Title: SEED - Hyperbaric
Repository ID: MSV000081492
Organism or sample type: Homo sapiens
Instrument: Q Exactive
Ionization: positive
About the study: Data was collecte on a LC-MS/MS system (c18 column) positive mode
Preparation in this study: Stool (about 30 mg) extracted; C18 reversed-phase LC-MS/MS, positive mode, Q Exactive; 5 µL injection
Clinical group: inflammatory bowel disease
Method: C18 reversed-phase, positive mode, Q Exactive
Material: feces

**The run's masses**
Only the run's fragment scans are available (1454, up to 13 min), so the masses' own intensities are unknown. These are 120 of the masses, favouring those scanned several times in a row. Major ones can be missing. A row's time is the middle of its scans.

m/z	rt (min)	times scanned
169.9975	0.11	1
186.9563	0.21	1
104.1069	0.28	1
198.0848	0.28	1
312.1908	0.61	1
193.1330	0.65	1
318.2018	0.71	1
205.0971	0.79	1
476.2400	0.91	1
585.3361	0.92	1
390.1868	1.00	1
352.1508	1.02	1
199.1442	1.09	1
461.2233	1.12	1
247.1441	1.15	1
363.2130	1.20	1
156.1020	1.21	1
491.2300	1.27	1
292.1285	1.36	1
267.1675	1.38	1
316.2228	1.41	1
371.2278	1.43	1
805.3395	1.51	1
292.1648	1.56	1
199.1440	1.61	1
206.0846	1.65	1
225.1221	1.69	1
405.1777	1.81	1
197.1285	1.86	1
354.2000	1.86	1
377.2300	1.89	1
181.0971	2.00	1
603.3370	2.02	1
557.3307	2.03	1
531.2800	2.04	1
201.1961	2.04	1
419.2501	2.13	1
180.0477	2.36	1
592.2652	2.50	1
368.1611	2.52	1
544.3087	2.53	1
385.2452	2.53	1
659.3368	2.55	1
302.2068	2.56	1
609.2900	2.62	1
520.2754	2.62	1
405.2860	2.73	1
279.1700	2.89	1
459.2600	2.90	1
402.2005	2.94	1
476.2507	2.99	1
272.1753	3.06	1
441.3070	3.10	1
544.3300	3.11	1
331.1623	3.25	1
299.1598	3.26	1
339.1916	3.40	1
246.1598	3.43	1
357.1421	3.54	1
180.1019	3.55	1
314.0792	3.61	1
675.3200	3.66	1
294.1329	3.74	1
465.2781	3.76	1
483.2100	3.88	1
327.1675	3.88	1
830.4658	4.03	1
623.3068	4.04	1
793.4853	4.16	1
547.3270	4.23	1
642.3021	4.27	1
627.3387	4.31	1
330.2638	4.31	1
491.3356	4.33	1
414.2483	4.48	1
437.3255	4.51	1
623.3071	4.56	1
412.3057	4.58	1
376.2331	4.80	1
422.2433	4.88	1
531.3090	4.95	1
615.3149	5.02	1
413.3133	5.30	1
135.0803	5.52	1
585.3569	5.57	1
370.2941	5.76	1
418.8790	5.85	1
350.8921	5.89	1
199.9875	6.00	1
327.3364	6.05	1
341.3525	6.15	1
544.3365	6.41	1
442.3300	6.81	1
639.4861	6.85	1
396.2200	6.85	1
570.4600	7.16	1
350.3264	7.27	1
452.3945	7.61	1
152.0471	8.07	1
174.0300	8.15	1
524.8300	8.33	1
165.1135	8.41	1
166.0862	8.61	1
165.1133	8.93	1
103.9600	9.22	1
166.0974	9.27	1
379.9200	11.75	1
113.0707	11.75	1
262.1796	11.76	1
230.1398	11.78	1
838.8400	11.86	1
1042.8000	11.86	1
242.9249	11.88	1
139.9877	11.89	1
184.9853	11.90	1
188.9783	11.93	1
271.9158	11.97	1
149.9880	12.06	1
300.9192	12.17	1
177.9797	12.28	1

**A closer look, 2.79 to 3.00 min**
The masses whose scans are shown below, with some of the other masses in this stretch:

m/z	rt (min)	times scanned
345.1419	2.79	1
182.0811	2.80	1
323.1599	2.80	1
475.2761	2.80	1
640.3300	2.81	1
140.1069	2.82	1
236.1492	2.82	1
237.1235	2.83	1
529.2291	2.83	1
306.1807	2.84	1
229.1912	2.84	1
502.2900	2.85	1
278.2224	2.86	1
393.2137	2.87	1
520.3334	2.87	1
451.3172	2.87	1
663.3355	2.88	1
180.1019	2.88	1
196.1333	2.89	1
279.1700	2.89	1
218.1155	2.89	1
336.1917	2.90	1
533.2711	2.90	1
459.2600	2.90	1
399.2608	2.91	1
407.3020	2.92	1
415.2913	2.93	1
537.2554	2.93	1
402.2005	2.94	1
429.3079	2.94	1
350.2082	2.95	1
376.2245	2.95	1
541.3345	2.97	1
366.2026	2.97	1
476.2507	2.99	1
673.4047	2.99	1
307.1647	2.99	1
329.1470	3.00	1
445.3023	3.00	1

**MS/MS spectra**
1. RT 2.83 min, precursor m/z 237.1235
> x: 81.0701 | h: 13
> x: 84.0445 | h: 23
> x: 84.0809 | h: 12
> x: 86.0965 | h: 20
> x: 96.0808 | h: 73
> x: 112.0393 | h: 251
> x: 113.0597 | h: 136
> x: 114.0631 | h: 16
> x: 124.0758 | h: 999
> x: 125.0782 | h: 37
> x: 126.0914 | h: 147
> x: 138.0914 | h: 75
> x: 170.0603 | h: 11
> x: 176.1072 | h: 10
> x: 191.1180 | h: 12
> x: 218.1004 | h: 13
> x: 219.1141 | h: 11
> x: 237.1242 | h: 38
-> The ion is C12H17N2O3+.
Annotated peaks: 96.0808 = C6H10N+; 112.0393 = C5H6NO2+; 113.0597 = C6H9O2+; 124.0758 = C7H10NO+; 126.0914 = C7H12NO+; 138.0914 = C8H12NO+; 237.1242 = C12H17N2O3+ precursor

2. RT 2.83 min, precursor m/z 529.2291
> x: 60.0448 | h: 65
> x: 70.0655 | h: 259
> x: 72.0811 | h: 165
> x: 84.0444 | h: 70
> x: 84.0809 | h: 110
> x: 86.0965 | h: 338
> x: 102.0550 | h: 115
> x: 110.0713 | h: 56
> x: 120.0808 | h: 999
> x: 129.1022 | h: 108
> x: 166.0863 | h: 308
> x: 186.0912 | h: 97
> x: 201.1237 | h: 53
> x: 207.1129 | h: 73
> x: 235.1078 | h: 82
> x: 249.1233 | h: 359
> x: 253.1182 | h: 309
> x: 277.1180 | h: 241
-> C26H33N4O8+; most likely C26H32N4O8 as [M+H]+. No structure assigned.
Annotated peaks: 60.0448 = C2H6NO+; 70.0655 = C4H8N+; 72.0811 = C4H10N+; 84.0444 = C4H6NO+; 84.0809 = C5H10N+; 86.0965 = C5H12N+; 102.0550 = C4H8NO2+; 110.0713 = C5H8N3+; 120.0808 = C8H10N+; 129.1022 = C6H13N2O+; 166.0863 = C9H12NO2+; 186.0912 = C12H12NO+; 201.1237 = C9H17N2O3+; 207.1129 = C11H15N2O2+; 235.1078 = C12H15N2O3+; 249.1233 = C13H17N2O3+; 253.1182 = C12H17N2O4+; 277.1180 = C14H17N2O4+
Ranked candidates for C26H32N4O8 [M+H]+: NC(Cc1ccccc1)C(=O)NC(CCC(=O)O)C(=O)NC(CO)C(=O)NC(Cc1ccccc1)C(=O)O (in silico) 0.10; NC(Cc1ccccc1)C(=O)NC(CCC(=O)O)C(=O)NC(Cc1ccccc1)C(=O)NC(CO)C(=O)O (in silico) 0.03; none of these 0.87

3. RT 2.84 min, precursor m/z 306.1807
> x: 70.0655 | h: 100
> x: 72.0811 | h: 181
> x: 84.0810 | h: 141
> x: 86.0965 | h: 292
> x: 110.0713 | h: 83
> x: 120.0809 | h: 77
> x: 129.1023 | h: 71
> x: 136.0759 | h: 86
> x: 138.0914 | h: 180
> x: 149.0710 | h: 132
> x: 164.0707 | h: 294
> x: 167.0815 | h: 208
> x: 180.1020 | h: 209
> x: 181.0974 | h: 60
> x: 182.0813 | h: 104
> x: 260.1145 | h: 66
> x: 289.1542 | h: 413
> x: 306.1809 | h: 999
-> Tentative composition C16H24N3O3+.
Annotated peaks: 70.0655 = C4H8N+; 72.0811 = C4H10N+; 84.0810 = C5H10N+; 86.0965 = C5H12N+; 110.0713 = C5H8N3+; 120.0809 = C8H10N+; 129.1023 = C6H13N2O+; 136.0759 = C8H10NO+; 138.0914 = C8H12NO+; 149.0710 = C8H9N2O+; 164.0707 = C9H10NO2+; 167.0815 = C8H11N2O2+; 180.1020 = C10H14NO2+; 181.0974 = C9H13N2O2+; 182.0813 = C9H12NO3+; 260.1145 = C14H16N2O3+•; 289.1542 = C16H21N2O3+; 306.1809 = C16H24N3O3+ precursor

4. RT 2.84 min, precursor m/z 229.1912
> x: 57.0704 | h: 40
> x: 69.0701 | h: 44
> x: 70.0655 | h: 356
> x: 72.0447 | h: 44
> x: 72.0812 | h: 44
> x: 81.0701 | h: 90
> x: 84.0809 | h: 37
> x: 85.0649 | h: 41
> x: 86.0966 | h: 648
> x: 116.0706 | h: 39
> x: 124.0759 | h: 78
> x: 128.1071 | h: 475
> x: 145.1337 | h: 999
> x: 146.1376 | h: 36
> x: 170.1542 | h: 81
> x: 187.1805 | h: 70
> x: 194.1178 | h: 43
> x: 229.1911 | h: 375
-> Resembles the [M+H]+ spectrum of a known compound (CCC(=O)NCCCCCNC(C)=O, m/z 201.1598); the precursor differs by +C2H4. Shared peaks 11, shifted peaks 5. That gives C12H24N2O2 ([M+H]+). The link is tentative.
Annotated peaks: 69.0701 = C5H9+; 70.0655 = C4H8N+; 72.0447 = C3H6NO+; 72.0812 = C4H10N+; 84.0809 = C5H10N+; 85.0649 = C5H9O+; 86.0966 = C5H12N+; 116.0706 = C5H10NO2+; 124.0759 = C7H10NO+; 128.1071 = C7H14NO+; 145.1337 = C7H17N2O+; 170.1542 = C10H20NO+; 187.1805 = C10H23N2O+; 229.1911 = C12H25N2O2+ precursor

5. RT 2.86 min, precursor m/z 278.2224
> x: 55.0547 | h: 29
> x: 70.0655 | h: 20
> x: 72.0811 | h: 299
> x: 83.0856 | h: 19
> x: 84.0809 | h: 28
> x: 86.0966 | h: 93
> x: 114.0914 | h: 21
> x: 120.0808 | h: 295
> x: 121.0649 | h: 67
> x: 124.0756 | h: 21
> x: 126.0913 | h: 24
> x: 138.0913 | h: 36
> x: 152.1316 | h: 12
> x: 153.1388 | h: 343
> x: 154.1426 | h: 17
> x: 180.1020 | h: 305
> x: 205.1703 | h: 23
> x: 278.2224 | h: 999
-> Low-mass fragments fit 153.1388 C9H17N2+, 138.0913 C8H12NO+, 126.0913 C7H12NO+, 124.0756 C7H10NO+, 121.0649 C8H9O+, 120.0808 C8H10N+, 114.0914 C6H12NO+, 86.0966 C5H12N+, 84.0809 C5H10N+, 83.0856 C6H11+, 72.0811 C4H10N+, 70.0655 C4H8N+, 55.0547 C4H7+. Commonly read as 120.0808 (phenylalanine immonium), 86.0966 (leucine or isoleucine immonium), though other structures fit. No confident formula. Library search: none.

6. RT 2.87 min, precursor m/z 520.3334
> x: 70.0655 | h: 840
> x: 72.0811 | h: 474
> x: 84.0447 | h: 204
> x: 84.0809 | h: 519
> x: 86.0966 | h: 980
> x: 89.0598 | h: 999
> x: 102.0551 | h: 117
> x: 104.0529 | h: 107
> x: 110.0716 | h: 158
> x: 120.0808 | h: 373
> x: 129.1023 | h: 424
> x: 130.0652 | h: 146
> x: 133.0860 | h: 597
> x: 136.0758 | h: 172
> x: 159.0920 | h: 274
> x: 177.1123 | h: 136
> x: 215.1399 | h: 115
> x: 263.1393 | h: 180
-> Tentative composition C22H50NO12+. Class: Organooxygen compounds.
Annotated peaks: 89.0598 = C4H9O2+; 133.0860 = C6H13O3+; 177.1123 = C8H17O4+

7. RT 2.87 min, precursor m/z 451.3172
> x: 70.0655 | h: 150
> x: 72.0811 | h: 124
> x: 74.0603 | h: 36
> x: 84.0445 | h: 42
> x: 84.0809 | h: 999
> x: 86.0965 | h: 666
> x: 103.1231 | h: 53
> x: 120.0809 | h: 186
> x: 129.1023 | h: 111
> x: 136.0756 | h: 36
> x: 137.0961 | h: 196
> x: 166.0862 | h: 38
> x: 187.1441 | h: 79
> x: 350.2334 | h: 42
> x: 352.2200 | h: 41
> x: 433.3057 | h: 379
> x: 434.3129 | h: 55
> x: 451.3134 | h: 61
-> The ion is C25H43N2O5+.
Annotated peaks: 70.0655 = C4H8N+; 72.0811 = C4H10N+; 84.0445 = C4H6NO+; 84.0809 = C5H10N+; 86.0965 = C5H12N+; 103.1231 = C5H15N2+; 120.0809 = C8H10N+; 129.1023 = C6H13N2O+; 137.0961 = C9H13O+; 187.1441 = C9H19N2O2+; 350.2334 = C20H32NO4+; 433.3057 = C25H41N2O4+; 451.3134 = C25H43N2O5+ precursor

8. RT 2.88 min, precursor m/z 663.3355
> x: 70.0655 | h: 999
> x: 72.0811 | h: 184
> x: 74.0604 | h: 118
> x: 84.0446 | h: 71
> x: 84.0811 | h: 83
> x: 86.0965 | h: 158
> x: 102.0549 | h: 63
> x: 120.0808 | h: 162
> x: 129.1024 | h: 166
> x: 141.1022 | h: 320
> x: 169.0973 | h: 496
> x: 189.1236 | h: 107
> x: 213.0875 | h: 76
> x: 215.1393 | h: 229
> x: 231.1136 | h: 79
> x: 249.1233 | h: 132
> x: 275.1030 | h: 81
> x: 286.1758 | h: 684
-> C31H47N6O10+; most likely C31H46N6O10 as [M+H]+. No structure assigned. Class: Polypeptides.
Annotated peaks: 70.0655 = C4H8N+; 72.0811 = C4H10N+; 74.0604 = C3H8NO+; 84.0446 = C4H6NO+; 84.0811 = C5H10N+; 86.0965 = C5H12N+; 102.0549 = C4H8NO2+; 120.0808 = C8H10N+; 129.1024 = C6H13N2O+; 141.1022 = C7H13N2O+; 169.0973 = C8H13N2O2+; 189.1236 = C8H17N2O3+; 215.1393 = C10H19N2O3+; 231.1136 = C13H15N2O2+; 249.1233 = C13H17N2O3+; 286.1758 = C13H24N3O4+
Ranked candidates for C31H46N6O10 [M+H]+: CC(NC(=O)C1CCCN1C(=O)C(NC(=O)C(Cc1ccccc1)NC(=O)C(N)CCC(=O)O)C(C)O)C(=O)NC(C(=O)O)C(C)C (in silico) 0.18; none of these 0.82

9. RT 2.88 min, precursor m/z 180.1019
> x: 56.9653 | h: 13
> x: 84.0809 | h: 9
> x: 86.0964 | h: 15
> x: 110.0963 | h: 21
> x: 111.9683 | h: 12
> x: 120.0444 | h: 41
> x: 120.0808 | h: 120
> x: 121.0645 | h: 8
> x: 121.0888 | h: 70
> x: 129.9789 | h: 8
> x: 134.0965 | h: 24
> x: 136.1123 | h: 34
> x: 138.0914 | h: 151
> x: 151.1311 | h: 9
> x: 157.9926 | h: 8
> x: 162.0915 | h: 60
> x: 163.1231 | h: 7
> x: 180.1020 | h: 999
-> The ion is C10H14NO2+.
Annotated peaks: 84.0809 = C5H10N+; 110.0963 = C7H12N+; 120.0444 = C7H6NO+; 120.0808 = C8H10N+; 121.0645 = C8H9O+; 121.0888 = C8H11N+•; 134.0965 = C9H12N+; 136.1123 = C9H14N+; 138.0914 = C8H12NO+; 162.0915 = C10H12NO+; 180.1020 = C10H14NO2+ precursor

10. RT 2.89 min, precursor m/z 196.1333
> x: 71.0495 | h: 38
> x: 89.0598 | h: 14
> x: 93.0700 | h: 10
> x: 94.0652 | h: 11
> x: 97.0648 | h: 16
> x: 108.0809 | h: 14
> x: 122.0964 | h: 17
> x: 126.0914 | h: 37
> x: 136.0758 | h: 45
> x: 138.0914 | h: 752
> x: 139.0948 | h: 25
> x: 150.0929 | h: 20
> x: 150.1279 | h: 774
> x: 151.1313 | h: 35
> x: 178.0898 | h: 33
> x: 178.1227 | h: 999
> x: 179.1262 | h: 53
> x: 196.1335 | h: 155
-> The ion is C11H18NO2+.
Annotated peaks: 136.0758 = C8H10NO+; 138.0914 = C8H12NO+; 150.1279 = C10H16N+; 178.1227 = C11H16NO+; 196.1335 = C11H18NO2+ precursor

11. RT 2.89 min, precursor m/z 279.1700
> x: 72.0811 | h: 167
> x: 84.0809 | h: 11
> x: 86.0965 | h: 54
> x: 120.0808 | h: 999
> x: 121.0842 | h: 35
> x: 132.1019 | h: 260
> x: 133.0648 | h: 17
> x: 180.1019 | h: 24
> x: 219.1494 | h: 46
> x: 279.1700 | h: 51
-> The ion is C15H23N2O3+. Class: Carboxylic acids and derivatives.
Annotated peaks: 72.0811 = C4H10N+; 86.0965 = C5H12N+; 120.0808 = C8H10N+; 132.1019 = C6H14NO2+; 219.1494 = C13H19N2O+; 279.1700 = C15H23N2O3+ precursor

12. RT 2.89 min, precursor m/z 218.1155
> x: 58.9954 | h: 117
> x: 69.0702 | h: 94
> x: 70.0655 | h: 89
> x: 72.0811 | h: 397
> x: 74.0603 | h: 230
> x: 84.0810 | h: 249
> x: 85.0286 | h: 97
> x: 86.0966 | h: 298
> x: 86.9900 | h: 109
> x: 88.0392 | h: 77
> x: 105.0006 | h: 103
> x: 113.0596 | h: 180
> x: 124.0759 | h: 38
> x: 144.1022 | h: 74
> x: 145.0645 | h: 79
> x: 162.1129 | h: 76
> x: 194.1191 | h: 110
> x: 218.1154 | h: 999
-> C11H17NNaO2+; most likely C11H17NO2 as [M+Na]+. No structure assigned. This ion alone may not settle the call.
Annotated peaks: 69.0702 = C5H9+; 70.0655 = C4H8N+; 72.0811 = C4H10N+; 74.0603 = C3H8NO+; 84.0810 = C5H10N+; 85.0286 = C4H5O2+; 86.0966 = C5H12N+; 88.0392 = C3H6NO2+; 113.0596 = C6H9O2+; 124.0759 = C7H10NO+; 144.1022 = C7H14NO2+; 145.0645 = C10H9O+; 218.1154 = C11H17NNaO2+ precursor

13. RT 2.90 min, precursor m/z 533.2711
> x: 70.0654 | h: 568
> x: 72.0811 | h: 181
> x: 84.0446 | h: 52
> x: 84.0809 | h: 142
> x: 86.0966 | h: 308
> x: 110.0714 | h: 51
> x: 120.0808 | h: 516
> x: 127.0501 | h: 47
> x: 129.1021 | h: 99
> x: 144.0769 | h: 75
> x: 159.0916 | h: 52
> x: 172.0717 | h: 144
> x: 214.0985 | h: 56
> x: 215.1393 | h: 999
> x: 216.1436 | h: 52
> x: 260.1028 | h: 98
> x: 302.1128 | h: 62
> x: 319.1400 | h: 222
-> Tentative composition C25H37N6O7+. This ion alone may not settle the call.
Annotated peaks: 70.0654 = C4H8N+; 72.0811 = C4H10N+; 84.0446 = C4H6NO+; 84.0809 = C5H10N+; 86.0966 = C5H12N+; 110.0714 = C5H8N3+; 120.0808 = C8H10N+; 127.0501 = C5H7N2O2+; 129.1021 = C6H13N2O+; 144.0769 = C5H10N3O2+; 159.0916 = C10H11N2+; 172.0717 = C6H10N3O3+; 215.1393 = C10H19N2O3+; 260.1028 = C13H14N3O3+; 302.1128 = C15H16N3O4+; 319.1400 = C15H19N4O4+

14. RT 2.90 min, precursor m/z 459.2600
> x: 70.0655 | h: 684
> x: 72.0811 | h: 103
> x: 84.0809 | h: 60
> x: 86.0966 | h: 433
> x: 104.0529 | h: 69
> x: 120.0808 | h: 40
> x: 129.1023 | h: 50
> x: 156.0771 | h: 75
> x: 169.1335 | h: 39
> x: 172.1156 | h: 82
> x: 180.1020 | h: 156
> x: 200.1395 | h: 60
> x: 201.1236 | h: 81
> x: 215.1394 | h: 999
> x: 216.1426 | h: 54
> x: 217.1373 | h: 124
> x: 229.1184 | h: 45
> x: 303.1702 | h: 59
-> Tentative composition C24H35N4O5+. This spectrum alone may not be enough to confirm it.
Annotated peaks: 70.0655 = C4H8N+; 72.0811 = C4H10N+; 84.0809 = C5H10N+; 86.0966 = C5H12N+; 120.0808 = C8H10N+; 129.1023 = C6H13N2O+; 156.0771 = C6H10N3O2+; 180.1020 = C10H14NO2+; 200.1395 = C9H18N3O2+; 201.1236 = C9H17N2O3+; 215.1394 = C10H19N2O3+; 229.1184 = C10H17N2O4+; 303.1702 = C17H23N2O3+
Ranked candidates for C24H34N4O5 [M+H]+: CC(C)C(N)C(=O)N1CCCC1C(=O)N1CCCC1C(=O)NC(Cc1ccccc1)C(=O)O (in silico) 0.16; none of these 0.84

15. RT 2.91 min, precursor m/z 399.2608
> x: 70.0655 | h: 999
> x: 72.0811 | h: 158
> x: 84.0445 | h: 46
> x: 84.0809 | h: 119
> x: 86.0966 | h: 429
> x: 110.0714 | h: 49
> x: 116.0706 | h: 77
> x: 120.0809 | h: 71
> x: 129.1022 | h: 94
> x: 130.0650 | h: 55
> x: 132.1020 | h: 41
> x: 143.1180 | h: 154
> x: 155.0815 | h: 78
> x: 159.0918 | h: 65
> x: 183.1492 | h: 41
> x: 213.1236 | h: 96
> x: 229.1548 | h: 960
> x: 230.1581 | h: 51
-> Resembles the [M+H]+ spectrum of diprotin A (CCC(C)C(N)C(=O)N1CCCC1C(=O)NC(C(=O)O)C(C)CC, m/z 342.2387); the precursor differs by +C2H3NO. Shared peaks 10, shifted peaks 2. Formula C19H34N4O5, [M+H]+. The scaffold is a hypothesis.
Annotated peaks: 70.0655 = C4H8N+; 72.0811 = C4H10N+; 84.0445 = C4H6NO+; 84.0809 = C5H10N+; 86.0966 = C5H12N+; 116.0706 = C5H10NO2+; 129.1022 = C6H13N2O+; 132.1020 = C6H14NO2+; 143.1180 = C7H15N2O+; 155.0815 = C7H11N2O2+; 183.1492 = C10H19N2O+; 229.1548 = C11H21N2O3+

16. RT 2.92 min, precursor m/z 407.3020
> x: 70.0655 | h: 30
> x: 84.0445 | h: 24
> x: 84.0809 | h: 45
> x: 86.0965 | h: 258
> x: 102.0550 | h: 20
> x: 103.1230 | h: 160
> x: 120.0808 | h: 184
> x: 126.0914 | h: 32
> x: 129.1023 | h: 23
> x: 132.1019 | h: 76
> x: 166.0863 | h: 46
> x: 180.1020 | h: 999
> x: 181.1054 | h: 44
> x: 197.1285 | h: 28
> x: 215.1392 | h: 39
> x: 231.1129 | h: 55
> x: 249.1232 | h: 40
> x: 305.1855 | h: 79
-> Low-mass fragments fit 132.1019 C6H14NO2+, 120.0808 C8H10N+, 103.1230 C5H15N2+, 86.0965 C5H12N+. Commonly read as 120.0808 (phenylalanine immonium), 86.0965 (leucine or isoleucine immonium), though other structures fit. Tentative formulas, best first: C22H39N4O3+, score 0.39. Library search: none.

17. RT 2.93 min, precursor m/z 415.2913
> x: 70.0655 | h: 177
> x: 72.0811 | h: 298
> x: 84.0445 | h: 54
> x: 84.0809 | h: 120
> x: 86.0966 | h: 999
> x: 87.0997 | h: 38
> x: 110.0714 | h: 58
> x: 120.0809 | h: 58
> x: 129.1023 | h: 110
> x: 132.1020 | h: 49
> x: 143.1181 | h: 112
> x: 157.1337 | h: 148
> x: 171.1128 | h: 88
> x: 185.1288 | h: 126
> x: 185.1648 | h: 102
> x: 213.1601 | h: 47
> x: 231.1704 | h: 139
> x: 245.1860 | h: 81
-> C20H39N4O5+; most likely C20H38N4O5 as [M+H]+. No structure assigned. Class: Polypeptides.
Annotated peaks: 70.0655 = C4H8N+; 72.0811 = C4H10N+; 84.0445 = C4H6NO+; 84.0809 = C5H10N+; 86.0966 = C5H12N+; 110.0714 = C5H8N3+; 120.0809 = C8H10N+; 129.1023 = C6H13N2O+; 132.1020 = C6H14NO2+; 143.1181 = C7H15N2O+; 157.1337 = C8H17N2O+; 171.1128 = C8H15N2O2+; 185.1288 = C9H17N2O2+; 185.1648 = C10H21N2O+; 213.1601 = C11H21N2O2+; 231.1704 = C11H23N2O3+; 245.1860 = C12H25N2O3+

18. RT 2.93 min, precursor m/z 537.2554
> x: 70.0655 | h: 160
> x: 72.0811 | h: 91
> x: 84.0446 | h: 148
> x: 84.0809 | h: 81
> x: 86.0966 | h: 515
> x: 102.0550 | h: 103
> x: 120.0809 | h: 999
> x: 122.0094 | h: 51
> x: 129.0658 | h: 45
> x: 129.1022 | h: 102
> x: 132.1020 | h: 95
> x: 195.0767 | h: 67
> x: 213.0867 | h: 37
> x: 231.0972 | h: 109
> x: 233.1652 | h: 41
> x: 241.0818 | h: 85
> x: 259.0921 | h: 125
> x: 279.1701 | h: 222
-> The ion is C25H37N4O9+. Class: Polypeptides.
Annotated peaks: 70.0655 = C4H8N+; 72.0811 = C4H10N+; 84.0446 = C4H6NO+; 84.0809 = C5H10N+; 86.0966 = C5H12N+; 102.0550 = C4H8NO2+; 120.0809 = C8H10N+; 129.0658 = C5H9N2O2+; 129.1022 = C6H13N2O+; 132.1020 = C6H14NO2+; 195.0767 = C9H11N2O3+; 231.0972 = C9H15N2O5+; 233.1652 = C14H21N2O+; 241.0818 = C10H13N2O5+; 259.0921 = C10H15N2O6+; 279.1701 = C15H23N2O3+

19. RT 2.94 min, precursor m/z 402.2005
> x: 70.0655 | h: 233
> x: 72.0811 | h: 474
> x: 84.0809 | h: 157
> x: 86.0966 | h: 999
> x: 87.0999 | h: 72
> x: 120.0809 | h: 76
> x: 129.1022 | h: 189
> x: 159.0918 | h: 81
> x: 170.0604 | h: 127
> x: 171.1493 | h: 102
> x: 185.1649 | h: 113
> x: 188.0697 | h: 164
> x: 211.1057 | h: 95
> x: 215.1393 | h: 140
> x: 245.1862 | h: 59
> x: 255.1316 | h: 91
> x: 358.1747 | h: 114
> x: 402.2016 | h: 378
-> Low-mass fragments fit 171.1493 C9H19N2O+, 159.0918 C10H11N2+, 129.1022 C6H13N2O+, 120.0809 C8H10N+, 86.0966 C5H12N+, 84.0809 C5H10N+, 72.0811 C4H10N+, 70.0655 C4H8N+. Commonly read as 86.0966 (leucine or isoleucine immonium), 84.0809 (lysine or pipecolate immonium), 70.0655 (proline immonium), though other structures fit. No confident formula. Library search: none.

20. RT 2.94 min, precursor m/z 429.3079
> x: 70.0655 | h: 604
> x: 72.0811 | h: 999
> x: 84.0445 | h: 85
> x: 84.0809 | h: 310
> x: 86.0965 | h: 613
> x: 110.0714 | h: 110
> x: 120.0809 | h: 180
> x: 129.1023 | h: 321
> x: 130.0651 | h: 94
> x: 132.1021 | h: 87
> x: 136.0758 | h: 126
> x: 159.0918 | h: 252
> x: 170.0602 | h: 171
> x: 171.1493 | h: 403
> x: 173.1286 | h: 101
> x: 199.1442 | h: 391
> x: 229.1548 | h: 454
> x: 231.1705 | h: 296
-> C21H41N4O5+; most likely C21H40N4O5 as [M+H]+. No structure assigned.
Annotated peaks: 70.0655 = C4H8N+; 72.0811 = C4H10N+; 84.0445 = C4H6NO+; 84.0809 = C5H10N+; 86.0965 = C5H12N+; 110.0714 = C5H8N3+; 120.0809 = C8H10N+; 129.1023 = C6H13N2O+; 130.0651 = C9H8N+; 132.1021 = C6H14NO2+; 136.0758 = C8H10NO+; 159.0918 = C10H11N2+; 170.0602 = C11H8NO+; 171.1493 = C9H19N2O+; 173.1286 = C8H17N2O2+; 199.1442 = C10H19N2O2+; 229.1548 = C11H21N2O3+; 231.1705 = C11H23N2O3+

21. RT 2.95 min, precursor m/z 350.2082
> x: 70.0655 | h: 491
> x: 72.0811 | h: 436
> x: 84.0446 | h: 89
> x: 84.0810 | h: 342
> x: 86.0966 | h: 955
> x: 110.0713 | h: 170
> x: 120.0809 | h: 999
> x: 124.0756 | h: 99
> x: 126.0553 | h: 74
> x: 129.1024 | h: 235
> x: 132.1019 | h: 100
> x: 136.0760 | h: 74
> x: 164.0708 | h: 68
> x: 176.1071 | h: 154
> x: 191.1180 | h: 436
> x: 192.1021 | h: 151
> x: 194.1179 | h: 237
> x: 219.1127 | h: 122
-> Tentatively Leu-Ala-Phe, CC(C)CC(N)C(=O)NC(C)C(=O)NC(Cc1ccccc1)C(=O)O or a related isomer (C18H27N3O4, [M+H]+).
Annotated peaks: 70.0655 = C4H8N+; 72.0811 = C4H10N+; 84.0446 = C4H6NO+; 84.0810 = C5H10N+; 86.0966 = C5H12N+; 110.0713 = C5H8N3+; 120.0809 = C8H10N+; 124.0756 = C7H10NO+; 126.0553 = C6H8NO2+; 129.1024 = C6H13N2O+; 132.1019 = C6H14NO2+; 136.0760 = C8H10NO+; 164.0708 = C9H10NO2+; 176.1071 = C11H14NO+; 191.1180 = C11H15N2O+; 192.1021 = C11H14NO2+; 194.1179 = C11H16NO2+; 219.1127 = C12H15N2O2+

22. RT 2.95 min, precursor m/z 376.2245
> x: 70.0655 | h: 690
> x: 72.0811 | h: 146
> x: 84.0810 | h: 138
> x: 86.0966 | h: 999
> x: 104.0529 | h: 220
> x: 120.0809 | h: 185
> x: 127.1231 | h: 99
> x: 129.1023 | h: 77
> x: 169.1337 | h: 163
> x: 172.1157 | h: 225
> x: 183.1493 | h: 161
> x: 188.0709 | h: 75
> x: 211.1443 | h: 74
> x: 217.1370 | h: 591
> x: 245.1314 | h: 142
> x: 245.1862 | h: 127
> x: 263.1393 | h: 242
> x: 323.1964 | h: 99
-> C20H30N3O4+; most likely C20H29N3O4 as [M+H]+. No structure assigned.
Annotated peaks: 70.0655 = C4H8N+; 72.0811 = C4H10N+; 84.0810 = C5H10N+; 86.0966 = C5H12N+; 120.0809 = C8H10N+; 127.1231 = C7H15N2+; 129.1023 = C6H13N2O+; 169.1337 = C9H17N2O+; 183.1493 = C10H19N2O+; 188.0709 = C11H10NO2+; 211.1443 = C11H19N2O2+; 245.1314 = C19H17+; 245.1862 = C12H25N2O3+; 263.1393 = C14H19N2O3+; 323.1964 = C17H27N2O4+

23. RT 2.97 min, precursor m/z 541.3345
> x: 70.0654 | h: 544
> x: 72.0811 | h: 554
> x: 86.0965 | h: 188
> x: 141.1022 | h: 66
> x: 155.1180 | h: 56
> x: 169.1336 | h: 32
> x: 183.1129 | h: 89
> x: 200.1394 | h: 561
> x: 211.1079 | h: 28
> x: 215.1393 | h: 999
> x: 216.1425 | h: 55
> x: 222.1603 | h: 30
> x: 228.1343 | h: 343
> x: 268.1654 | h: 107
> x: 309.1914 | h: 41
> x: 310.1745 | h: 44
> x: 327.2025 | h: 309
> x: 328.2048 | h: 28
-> Tentative composition C25H45N6O7+. This ion alone may not settle the call.
Annotated peaks: 70.0654 = C4H8N+; 72.0811 = C4H10N+; 86.0965 = C5H12N+; 141.1022 = C7H13N2O+; 155.1180 = C8H15N2O+; 183.1129 = C9H15N2O2+; 200.1394 = C9H18N3O2+; 215.1393 = C10H19N2O3+; 228.1343 = C10H18N3O3+; 268.1654 = C13H22N3O3+; 327.2025 = C15H27N4O4+

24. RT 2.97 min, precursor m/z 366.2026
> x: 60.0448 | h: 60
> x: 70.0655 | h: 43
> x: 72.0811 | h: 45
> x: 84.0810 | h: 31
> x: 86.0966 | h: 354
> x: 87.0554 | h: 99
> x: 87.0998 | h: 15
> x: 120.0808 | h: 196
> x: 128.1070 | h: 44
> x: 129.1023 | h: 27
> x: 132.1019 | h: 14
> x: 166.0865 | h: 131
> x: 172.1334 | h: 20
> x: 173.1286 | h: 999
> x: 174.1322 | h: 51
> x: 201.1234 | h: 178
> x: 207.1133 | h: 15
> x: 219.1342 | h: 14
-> Tentatively Ser-Leu-Phe, CC(C)CC(NC(=O)C(N)CO)C(=O)NC(Cc1ccccc1)C(=O)O or a related isomer (C18H27N3O5, [M+H]+). Class: Polypeptides.
Annotated peaks: 60.0448 = C2H6NO+; 70.0655 = C4H8N+; 72.0811 = C4H10N+; 86.0966 = C5H12N+; 87.0554 = C3H7N2O+; 120.0808 = C8H10N+; 128.1070 = C7H14NO+; 166.0865 = C9H12NO2+; 173.1286 = C8H17N2O2+; 201.1234 = C9H17N2O3+
Ranked candidates for C18H27N3O5 [M+H]+: Ser-Leu-Phe, CC(C)CC(NC(=O)C(N)CO)C(=O)NC(Cc1ccccc1)C(=O)O 0.26; Ser-Ile-Phe, CCC(C)C(NC(=O)C(N)CO)C(=O)NC(Cc1ccccc1)C(=O)O 0.07; none of these 0.67

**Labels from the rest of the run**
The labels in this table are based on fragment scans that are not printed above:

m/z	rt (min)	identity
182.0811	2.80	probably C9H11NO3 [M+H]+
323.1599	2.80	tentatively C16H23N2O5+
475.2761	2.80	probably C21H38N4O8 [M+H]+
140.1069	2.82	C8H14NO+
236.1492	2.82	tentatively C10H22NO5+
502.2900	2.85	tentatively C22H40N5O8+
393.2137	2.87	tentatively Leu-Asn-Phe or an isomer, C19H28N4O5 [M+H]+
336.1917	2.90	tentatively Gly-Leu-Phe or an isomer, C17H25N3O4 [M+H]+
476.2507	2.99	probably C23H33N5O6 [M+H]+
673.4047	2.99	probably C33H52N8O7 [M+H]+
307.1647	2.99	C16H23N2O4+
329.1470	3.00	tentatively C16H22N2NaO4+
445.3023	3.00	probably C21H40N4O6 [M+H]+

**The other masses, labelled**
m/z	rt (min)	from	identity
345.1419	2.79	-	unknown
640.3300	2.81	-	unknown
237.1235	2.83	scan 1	C12H17N2O3+
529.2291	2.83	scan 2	probably C26H32N4O8 [M+H]+
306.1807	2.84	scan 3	tentatively C16H24N3O3+
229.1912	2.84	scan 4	probably C12H24N2O2 [M+H]+
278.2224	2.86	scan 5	unknown
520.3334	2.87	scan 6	tentatively C22H50NO12+
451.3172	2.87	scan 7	C25H43N2O5+
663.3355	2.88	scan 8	probably C31H46N6O10 [M+H]+
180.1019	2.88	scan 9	C10H14NO2+
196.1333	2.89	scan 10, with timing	probably [M+H]+ of the molecule that gives 218.1155 (C11H17NO2)
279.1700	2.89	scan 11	C15H23N2O3+
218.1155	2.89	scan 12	probably C11H17NO2 [M+Na]+
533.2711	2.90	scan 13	tentatively C25H37N6O7+
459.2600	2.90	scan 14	tentatively C24H35N4O5+
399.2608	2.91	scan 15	probably C19H34N4O5 [M+H]+
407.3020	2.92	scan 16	unknown
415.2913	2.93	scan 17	probably C20H38N4O5 [M+H]+
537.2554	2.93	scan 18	C25H37N4O9+
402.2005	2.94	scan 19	unknown
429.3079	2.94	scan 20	probably C21H40N4O5 [M+H]+
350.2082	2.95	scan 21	tentatively Leu-Ala-Phe or an isomer, C18H27N3O4 [M+H]+
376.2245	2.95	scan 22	probably C20H29N3O4 [M+H]+
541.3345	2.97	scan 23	tentatively C25H45N6O7+
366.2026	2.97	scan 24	tentatively Ser-Leu-Phe or an isomer, C18H27N3O5 [M+H]+

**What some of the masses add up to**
- At 2.89 min, 2 masses probably come from one molecule, C11H17NO2: 218.1155 [M+Na]+ and 196.1333 [M+H]+.